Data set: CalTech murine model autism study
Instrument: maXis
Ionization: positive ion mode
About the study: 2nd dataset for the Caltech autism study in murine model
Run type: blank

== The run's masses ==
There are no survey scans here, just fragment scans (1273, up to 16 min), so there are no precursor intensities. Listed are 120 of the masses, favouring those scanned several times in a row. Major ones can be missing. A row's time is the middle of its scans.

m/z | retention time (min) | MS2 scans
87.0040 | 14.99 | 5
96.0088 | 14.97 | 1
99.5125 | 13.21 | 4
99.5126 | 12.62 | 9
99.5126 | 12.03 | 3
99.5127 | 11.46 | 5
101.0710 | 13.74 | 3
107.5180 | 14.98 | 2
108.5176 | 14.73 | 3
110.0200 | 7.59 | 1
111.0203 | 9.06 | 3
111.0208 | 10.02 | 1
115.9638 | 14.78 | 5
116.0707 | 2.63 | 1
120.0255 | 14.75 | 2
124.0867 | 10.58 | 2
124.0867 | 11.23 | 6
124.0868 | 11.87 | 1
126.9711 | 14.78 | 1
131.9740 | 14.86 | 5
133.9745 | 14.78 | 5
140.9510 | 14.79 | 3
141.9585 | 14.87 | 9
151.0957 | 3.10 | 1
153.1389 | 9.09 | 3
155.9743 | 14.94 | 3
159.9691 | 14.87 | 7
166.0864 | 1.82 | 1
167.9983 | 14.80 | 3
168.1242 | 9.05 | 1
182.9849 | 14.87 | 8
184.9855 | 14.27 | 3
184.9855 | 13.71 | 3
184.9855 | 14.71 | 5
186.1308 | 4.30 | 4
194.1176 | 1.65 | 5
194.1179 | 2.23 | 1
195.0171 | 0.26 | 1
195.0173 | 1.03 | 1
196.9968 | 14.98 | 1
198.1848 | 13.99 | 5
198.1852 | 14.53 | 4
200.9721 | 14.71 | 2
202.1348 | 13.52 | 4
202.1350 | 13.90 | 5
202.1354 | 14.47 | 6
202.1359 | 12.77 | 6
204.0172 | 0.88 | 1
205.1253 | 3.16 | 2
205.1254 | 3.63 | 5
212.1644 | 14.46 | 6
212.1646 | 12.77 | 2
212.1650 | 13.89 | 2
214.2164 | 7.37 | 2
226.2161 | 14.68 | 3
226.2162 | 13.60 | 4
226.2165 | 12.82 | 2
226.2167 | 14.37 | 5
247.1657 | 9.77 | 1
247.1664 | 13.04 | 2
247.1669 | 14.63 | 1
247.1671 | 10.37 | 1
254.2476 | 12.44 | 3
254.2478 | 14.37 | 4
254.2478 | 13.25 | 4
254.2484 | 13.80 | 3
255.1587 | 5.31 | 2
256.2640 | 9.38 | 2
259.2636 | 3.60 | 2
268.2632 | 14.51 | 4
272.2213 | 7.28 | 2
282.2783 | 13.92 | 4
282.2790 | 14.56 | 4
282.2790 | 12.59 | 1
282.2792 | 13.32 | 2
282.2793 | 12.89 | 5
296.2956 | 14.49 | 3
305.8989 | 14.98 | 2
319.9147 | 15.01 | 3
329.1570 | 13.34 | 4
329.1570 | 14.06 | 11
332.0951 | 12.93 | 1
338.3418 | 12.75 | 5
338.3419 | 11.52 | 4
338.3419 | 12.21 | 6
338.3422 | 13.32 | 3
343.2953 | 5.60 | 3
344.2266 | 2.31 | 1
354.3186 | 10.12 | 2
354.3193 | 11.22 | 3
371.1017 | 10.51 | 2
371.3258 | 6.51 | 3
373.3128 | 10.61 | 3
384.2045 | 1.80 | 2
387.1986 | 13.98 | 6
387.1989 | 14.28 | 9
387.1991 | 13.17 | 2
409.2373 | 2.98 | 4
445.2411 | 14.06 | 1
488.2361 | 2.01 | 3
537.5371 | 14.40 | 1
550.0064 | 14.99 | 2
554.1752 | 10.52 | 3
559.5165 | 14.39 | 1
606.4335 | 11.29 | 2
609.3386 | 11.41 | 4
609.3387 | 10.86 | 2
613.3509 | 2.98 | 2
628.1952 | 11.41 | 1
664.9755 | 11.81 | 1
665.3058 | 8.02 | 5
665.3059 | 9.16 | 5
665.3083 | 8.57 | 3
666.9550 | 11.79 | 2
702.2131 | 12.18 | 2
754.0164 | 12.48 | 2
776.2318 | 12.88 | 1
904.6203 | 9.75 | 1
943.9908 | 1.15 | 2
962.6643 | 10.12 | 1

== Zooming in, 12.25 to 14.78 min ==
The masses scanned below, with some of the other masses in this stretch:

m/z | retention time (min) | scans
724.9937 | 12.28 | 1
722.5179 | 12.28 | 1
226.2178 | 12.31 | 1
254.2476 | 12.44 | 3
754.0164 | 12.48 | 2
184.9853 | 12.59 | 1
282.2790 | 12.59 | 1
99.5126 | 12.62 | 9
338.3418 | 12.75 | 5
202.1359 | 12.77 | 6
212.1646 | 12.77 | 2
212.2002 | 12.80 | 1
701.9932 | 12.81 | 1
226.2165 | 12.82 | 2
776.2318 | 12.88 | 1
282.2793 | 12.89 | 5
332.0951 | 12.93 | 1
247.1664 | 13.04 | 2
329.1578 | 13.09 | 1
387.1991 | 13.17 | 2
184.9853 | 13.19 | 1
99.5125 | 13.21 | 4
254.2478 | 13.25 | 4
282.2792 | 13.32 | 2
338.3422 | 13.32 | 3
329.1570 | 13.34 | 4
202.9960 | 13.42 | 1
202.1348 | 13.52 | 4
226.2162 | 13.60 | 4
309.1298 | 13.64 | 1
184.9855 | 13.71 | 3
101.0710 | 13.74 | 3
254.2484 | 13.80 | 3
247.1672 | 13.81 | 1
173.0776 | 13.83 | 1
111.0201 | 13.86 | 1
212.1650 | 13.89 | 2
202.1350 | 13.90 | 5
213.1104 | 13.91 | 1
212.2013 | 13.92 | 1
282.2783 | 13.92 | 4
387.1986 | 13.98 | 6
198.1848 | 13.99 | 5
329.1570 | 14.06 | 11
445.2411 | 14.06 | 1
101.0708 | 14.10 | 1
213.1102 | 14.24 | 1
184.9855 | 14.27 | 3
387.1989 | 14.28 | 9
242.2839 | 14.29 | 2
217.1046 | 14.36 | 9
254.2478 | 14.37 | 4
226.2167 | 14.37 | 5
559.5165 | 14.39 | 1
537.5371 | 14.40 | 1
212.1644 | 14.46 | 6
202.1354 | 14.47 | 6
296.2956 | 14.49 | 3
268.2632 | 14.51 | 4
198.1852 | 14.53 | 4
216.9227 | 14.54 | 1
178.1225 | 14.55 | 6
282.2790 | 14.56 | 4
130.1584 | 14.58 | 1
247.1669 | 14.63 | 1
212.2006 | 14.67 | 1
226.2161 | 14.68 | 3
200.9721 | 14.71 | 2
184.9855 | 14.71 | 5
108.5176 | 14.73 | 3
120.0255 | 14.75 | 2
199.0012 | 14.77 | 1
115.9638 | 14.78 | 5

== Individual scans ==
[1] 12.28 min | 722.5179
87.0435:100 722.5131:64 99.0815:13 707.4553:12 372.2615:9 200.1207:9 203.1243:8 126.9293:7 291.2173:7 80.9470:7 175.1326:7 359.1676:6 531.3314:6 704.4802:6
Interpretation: No formula scored well. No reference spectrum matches.

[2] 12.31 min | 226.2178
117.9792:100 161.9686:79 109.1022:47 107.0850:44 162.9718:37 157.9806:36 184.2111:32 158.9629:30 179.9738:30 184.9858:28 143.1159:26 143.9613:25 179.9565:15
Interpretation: No formula scored well. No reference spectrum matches.

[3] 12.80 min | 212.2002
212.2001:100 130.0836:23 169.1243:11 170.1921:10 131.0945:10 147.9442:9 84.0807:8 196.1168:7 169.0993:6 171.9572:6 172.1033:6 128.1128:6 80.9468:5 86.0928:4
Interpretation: Tentative composition C13H26NO+. The call may need more than this one scan.

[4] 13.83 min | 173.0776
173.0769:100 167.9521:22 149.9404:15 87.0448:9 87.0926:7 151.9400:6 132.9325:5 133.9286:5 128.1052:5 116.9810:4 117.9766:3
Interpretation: No formula scored well. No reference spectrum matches.

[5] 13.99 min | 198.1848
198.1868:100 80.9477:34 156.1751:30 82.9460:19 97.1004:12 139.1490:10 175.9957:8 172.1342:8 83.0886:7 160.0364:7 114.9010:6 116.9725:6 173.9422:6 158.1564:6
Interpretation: Losses from the precursor: C2H2O to 156.1751. No formula scored well. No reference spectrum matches.

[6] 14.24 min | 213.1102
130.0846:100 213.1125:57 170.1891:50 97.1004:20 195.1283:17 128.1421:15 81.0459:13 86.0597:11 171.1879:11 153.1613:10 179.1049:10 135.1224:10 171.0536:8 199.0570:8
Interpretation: No formula scored well. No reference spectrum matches.

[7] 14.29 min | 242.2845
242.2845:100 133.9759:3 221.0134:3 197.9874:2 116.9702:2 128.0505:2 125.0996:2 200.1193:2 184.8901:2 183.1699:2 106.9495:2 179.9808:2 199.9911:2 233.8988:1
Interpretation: Tentative composition C16H36N+.

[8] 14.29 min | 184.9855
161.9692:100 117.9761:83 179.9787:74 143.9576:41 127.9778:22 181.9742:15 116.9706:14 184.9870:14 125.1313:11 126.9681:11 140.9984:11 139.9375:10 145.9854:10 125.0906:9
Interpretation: Reads as inorganic or metal-containing ion. (p = 0.80)

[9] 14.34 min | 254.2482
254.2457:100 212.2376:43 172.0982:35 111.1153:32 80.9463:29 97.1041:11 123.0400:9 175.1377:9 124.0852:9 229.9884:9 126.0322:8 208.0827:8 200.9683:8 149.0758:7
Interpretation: Tentative composition C16H32NO+. This scan alone may not settle the call.

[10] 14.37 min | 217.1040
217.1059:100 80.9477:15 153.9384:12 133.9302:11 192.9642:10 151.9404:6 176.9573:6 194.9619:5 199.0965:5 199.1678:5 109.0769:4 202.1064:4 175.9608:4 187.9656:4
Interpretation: Reads as inorganic or metal-containing ion. This scan alone may not settle the call. (p = 0.78)

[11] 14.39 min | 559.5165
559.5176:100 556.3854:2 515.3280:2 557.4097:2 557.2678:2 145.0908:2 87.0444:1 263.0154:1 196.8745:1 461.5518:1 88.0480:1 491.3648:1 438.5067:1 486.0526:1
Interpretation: Ion formula C34H68N2NaO2+; adduct and structure open. Another ion of the same compound would help confirm this.

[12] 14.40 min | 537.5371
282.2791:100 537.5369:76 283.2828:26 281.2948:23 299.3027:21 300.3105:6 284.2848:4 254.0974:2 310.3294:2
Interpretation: Ranked ion formulas (unconfirmed): C34H69N2O2+, score 0.33. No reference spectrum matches.

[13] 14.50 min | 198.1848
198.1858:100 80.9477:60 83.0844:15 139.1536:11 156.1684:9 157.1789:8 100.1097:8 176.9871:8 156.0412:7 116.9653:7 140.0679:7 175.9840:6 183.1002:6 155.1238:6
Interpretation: Tentative composition C12H24NO+. This scan alone may not settle the call.

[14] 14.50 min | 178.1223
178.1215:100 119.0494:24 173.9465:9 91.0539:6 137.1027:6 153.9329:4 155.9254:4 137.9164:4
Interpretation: Ion formula C11H16NO+; adduct and structure open. (p = 0.98).
Fragment ions: m/z 178.1215 C11H16NO+ precursor | m/z 119.0494 C8H7O+ (C3H9N lost) | m/z 91.0539 C7H7+ (C4H9NO lost)

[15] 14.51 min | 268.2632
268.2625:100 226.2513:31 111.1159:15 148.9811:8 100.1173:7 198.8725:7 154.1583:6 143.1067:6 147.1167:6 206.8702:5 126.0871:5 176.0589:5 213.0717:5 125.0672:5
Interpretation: Likely formula C17H33NO ([M+H]+, ion C17H34NO+).

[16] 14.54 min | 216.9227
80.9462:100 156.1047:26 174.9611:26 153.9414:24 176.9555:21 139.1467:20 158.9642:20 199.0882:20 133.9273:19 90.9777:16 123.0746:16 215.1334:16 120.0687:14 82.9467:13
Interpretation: Probably not a sample metabolite as such: salt cluster ion, C2O2ClF3Na3+. This scan alone may not settle the call. (p = 0.95)

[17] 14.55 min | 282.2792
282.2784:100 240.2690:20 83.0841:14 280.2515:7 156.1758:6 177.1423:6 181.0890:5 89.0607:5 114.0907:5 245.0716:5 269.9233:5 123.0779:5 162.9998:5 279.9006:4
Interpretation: Likely formula C18H35NO ([M+H]+, ion C18H36NO+).

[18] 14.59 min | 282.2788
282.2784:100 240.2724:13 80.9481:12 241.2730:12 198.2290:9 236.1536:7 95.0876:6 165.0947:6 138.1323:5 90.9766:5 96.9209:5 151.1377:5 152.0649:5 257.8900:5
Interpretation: Ion formula C18H36NO+; adduct and structure open. This scan alone may not settle the call.

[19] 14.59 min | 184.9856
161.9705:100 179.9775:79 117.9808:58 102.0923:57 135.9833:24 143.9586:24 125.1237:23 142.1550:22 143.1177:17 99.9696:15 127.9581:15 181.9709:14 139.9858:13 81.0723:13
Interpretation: Reads as inorganic or metal-containing ion. This scan alone may not settle the call. (p = 0.78)

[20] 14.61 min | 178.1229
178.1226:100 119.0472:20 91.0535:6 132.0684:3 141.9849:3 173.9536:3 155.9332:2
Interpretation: Ion formula C11H16NO+; adduct and structure open. This scan alone may not settle the call.

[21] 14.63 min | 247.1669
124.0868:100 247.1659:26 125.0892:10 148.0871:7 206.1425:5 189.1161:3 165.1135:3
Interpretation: Tentative composition C12H19N6+. This scan alone may not settle the call. (p = 0.83).
Fragment ions: m/z 247.1659 C12H19N6+ precursor | m/z 148.0871 C8H10N3+ (C4H9N3 lost) | m/z 124.0868 C6H10N3+

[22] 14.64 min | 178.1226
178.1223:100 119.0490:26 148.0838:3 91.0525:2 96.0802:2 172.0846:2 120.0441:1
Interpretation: Ion formula C11H16NO+; adduct and structure open. (p = 0.99).
Fragment ions: m/z 178.1223 C11H16NO+ precursor | m/z 120.0441 C7H6NO+ (C4H10 lost) | m/z 119.0490 C8H7O+ (C3H9N lost) | m/z 96.0802 C6H10N+ (C5H6O lost)

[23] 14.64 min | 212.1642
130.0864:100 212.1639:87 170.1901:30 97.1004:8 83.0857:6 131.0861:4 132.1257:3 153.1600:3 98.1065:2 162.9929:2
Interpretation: Likely formula C12H21NO2 ([M+H]+, ion C12H22NO2+). (p = 0.73).
Chance of each structure for C12H21NO2 [M+H]+: 1-cyclohexylpiperidine-2-carboxylic acid, O=C(O)C1CCCCN1C1CCCCC1: 20% | 1-(cyclohexylamino)cyclopentane-1-carboxylic acid, O=C(O)C1(NC2CCCCC2)CCCC1: 20% | cyclohexyl piperidine-2-carboxylate, O=C(OC1CCCCC1)C1CCCCN1: 5% | not listed: 55%
Fragment ions: m/z 212.1639 C12H22NO2+ precursor | m/z 131.0861 C10H11+ | m/z 130.0864 C6H12NO2+ (C6H10 lost) | m/z 97.1004 C7H13+ | m/z 83.0857 C6H11+

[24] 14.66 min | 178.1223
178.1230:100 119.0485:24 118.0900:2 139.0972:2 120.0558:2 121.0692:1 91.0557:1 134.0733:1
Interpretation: Ion formula C11H16NO+; adduct and structure open. This scan alone may not settle the call. (p = 0.95).
Fragment ions: m/z 178.1230 C11H16NO+ precursor | m/z 119.0485 C8H7O+ (C3H9N lost)

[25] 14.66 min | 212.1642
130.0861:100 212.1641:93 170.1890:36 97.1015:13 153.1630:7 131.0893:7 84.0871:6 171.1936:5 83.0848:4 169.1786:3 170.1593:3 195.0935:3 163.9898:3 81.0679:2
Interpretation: Likely formula C12H21NO2 ([M+H]+, ion C12H22NO2+). This scan alone may not settle the call. (p = 0.81).
Chance of each structure for C12H21NO2 [M+H]+: 1-(cyclohexylamino)cyclopentane-1-carboxylic acid, O=C(O)C1(NC2CCCCC2)CCCC1: 13% | cyclohexyl piperidine-2-carboxylate, O=C(OC1CCCCC1)C1CCCCN1: 4% | cyclohexyl piperidine-1-carboxylate, O=C(OC1CCCCC1)N1CCCCC1: 3% | not listed: 80%
Fragment ions: m/z 212.1641 C12H22NO2+ precursor | m/z 153.1630 C11H21+ (CHNO2 lost) | m/z 130.0861 C6H12NO2+ (C6H10 lost) | m/z 97.1015 C7H13+

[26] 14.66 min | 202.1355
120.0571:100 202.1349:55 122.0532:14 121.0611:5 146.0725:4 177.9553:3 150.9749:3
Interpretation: Ion formula C11H21ClN+; adduct and structure open. This scan alone may not settle the call. (p = 0.95).
Fragment ions: m/z 202.1349 C11H21ClN+ precursor | m/z 120.0571 C5H11ClN+ (C6H10 lost)

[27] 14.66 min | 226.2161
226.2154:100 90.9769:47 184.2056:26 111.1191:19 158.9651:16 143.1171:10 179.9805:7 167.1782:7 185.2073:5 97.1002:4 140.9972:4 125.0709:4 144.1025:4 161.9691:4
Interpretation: Tentative composition C14H28NO+.

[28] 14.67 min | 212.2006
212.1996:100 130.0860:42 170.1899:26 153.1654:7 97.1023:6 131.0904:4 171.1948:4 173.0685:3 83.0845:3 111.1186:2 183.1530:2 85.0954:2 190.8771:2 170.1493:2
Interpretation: Tentative composition C13H26NO+.

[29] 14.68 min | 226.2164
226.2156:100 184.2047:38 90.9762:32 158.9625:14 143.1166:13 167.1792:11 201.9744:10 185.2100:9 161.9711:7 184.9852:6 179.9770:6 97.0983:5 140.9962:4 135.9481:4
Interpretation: Likely formula C14H27NO ([M+H]+, ion C14H28NO+).

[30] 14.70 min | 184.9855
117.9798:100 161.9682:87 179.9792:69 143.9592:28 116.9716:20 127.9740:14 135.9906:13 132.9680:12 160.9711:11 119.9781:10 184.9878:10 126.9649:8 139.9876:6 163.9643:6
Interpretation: Reads as inorganic or metal-containing ion. (p = 0.80)

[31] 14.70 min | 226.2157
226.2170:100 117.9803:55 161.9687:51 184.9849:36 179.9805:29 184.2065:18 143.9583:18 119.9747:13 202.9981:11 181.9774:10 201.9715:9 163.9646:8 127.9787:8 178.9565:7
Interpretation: Tentative composition C14H28NO+. This scan alone may not settle the call. Some main peaks are unassigned, so the spectrum may be mixed.

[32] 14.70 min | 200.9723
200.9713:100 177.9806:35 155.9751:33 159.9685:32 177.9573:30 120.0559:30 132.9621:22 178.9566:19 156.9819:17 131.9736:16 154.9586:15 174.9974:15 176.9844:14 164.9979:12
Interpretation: Tentative composition C9H3ClNaO2+. This scan alone may not settle the call.

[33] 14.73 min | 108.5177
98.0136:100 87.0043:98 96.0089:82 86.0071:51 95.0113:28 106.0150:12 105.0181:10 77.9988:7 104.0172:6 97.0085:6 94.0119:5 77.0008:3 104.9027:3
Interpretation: No formula scored well. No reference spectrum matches.

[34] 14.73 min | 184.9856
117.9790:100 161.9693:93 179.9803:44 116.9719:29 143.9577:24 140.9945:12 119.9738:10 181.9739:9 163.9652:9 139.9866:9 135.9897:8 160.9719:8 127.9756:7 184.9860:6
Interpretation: Reads as inorganic or metal-containing ion. (p = 0.80)

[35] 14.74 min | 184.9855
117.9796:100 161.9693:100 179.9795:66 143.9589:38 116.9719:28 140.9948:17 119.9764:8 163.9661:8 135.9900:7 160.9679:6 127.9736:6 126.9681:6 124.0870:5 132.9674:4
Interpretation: Reads as inorganic or metal-containing ion. (p = 0.80)

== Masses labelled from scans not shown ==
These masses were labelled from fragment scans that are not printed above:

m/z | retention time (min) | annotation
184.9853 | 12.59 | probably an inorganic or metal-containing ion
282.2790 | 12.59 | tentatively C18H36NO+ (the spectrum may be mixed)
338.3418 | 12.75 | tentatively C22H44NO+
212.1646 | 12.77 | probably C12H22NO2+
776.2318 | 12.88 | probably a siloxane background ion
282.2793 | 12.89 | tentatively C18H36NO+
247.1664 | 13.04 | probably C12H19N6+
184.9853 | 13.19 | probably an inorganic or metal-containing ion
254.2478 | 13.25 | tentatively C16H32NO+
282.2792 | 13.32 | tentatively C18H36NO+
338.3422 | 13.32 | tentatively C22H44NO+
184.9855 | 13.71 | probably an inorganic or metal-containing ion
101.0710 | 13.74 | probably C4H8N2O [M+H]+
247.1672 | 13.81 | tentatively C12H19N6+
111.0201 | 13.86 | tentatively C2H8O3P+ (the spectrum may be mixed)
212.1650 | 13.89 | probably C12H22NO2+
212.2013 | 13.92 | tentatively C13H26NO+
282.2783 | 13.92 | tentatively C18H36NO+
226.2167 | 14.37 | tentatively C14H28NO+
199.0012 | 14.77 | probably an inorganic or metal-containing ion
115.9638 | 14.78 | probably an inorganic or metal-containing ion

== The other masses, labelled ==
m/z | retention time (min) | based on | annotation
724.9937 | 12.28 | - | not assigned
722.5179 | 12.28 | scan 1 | not assigned
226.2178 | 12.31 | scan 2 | not assigned
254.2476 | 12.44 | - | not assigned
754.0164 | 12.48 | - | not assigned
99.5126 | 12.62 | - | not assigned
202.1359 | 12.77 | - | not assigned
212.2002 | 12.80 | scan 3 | tentatively C13H26NO+
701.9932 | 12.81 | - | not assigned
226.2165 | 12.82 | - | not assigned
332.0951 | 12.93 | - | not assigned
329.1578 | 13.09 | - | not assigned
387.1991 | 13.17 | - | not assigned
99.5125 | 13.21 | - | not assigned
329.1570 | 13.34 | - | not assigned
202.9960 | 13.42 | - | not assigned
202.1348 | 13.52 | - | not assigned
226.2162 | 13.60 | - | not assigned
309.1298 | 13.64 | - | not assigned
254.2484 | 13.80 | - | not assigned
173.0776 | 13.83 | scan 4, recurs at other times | not assigned (perhaps background, or a peak's tail)
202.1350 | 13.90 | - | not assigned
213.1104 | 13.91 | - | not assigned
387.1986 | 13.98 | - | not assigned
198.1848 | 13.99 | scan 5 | not assigned
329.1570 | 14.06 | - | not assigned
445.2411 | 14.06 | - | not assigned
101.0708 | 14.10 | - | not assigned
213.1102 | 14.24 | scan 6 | not assigned
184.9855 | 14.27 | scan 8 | probably an inorganic or metal-containing ion
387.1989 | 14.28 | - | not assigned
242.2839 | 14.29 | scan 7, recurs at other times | tentatively C16H36N+ (perhaps background, or a peak's tail)
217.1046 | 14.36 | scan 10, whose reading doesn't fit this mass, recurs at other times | not assigned (perhaps background, or a peak's tail)
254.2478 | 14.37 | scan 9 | tentatively C16H32NO+
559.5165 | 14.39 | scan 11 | probably C34H68N2NaO2+
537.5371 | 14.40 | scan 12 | not assigned
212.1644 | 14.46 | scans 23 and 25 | probably C12H21NO2 [M+H]+
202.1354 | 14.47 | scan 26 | probably C11H21ClN+
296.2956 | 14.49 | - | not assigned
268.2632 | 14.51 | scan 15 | probably C17H33NO [M+H]+
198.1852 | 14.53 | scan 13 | tentatively C12H24NO+
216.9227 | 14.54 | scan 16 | probably a salt cluster ion
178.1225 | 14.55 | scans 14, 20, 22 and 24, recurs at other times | C11H16NO+ (perhaps background, or a peak's tail)
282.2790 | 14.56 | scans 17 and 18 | probably C18H35NO [M+H]+
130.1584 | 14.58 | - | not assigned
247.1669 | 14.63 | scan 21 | tentatively C12H19N6+
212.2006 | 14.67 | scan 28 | tentatively C13H26NO+
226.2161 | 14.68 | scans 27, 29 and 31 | probably C14H27NO [M+H]+
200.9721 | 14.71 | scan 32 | tentatively C9H3ClNaO2+
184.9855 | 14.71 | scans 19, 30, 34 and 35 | probably an inorganic or metal-containing ion
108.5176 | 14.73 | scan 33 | not assigned
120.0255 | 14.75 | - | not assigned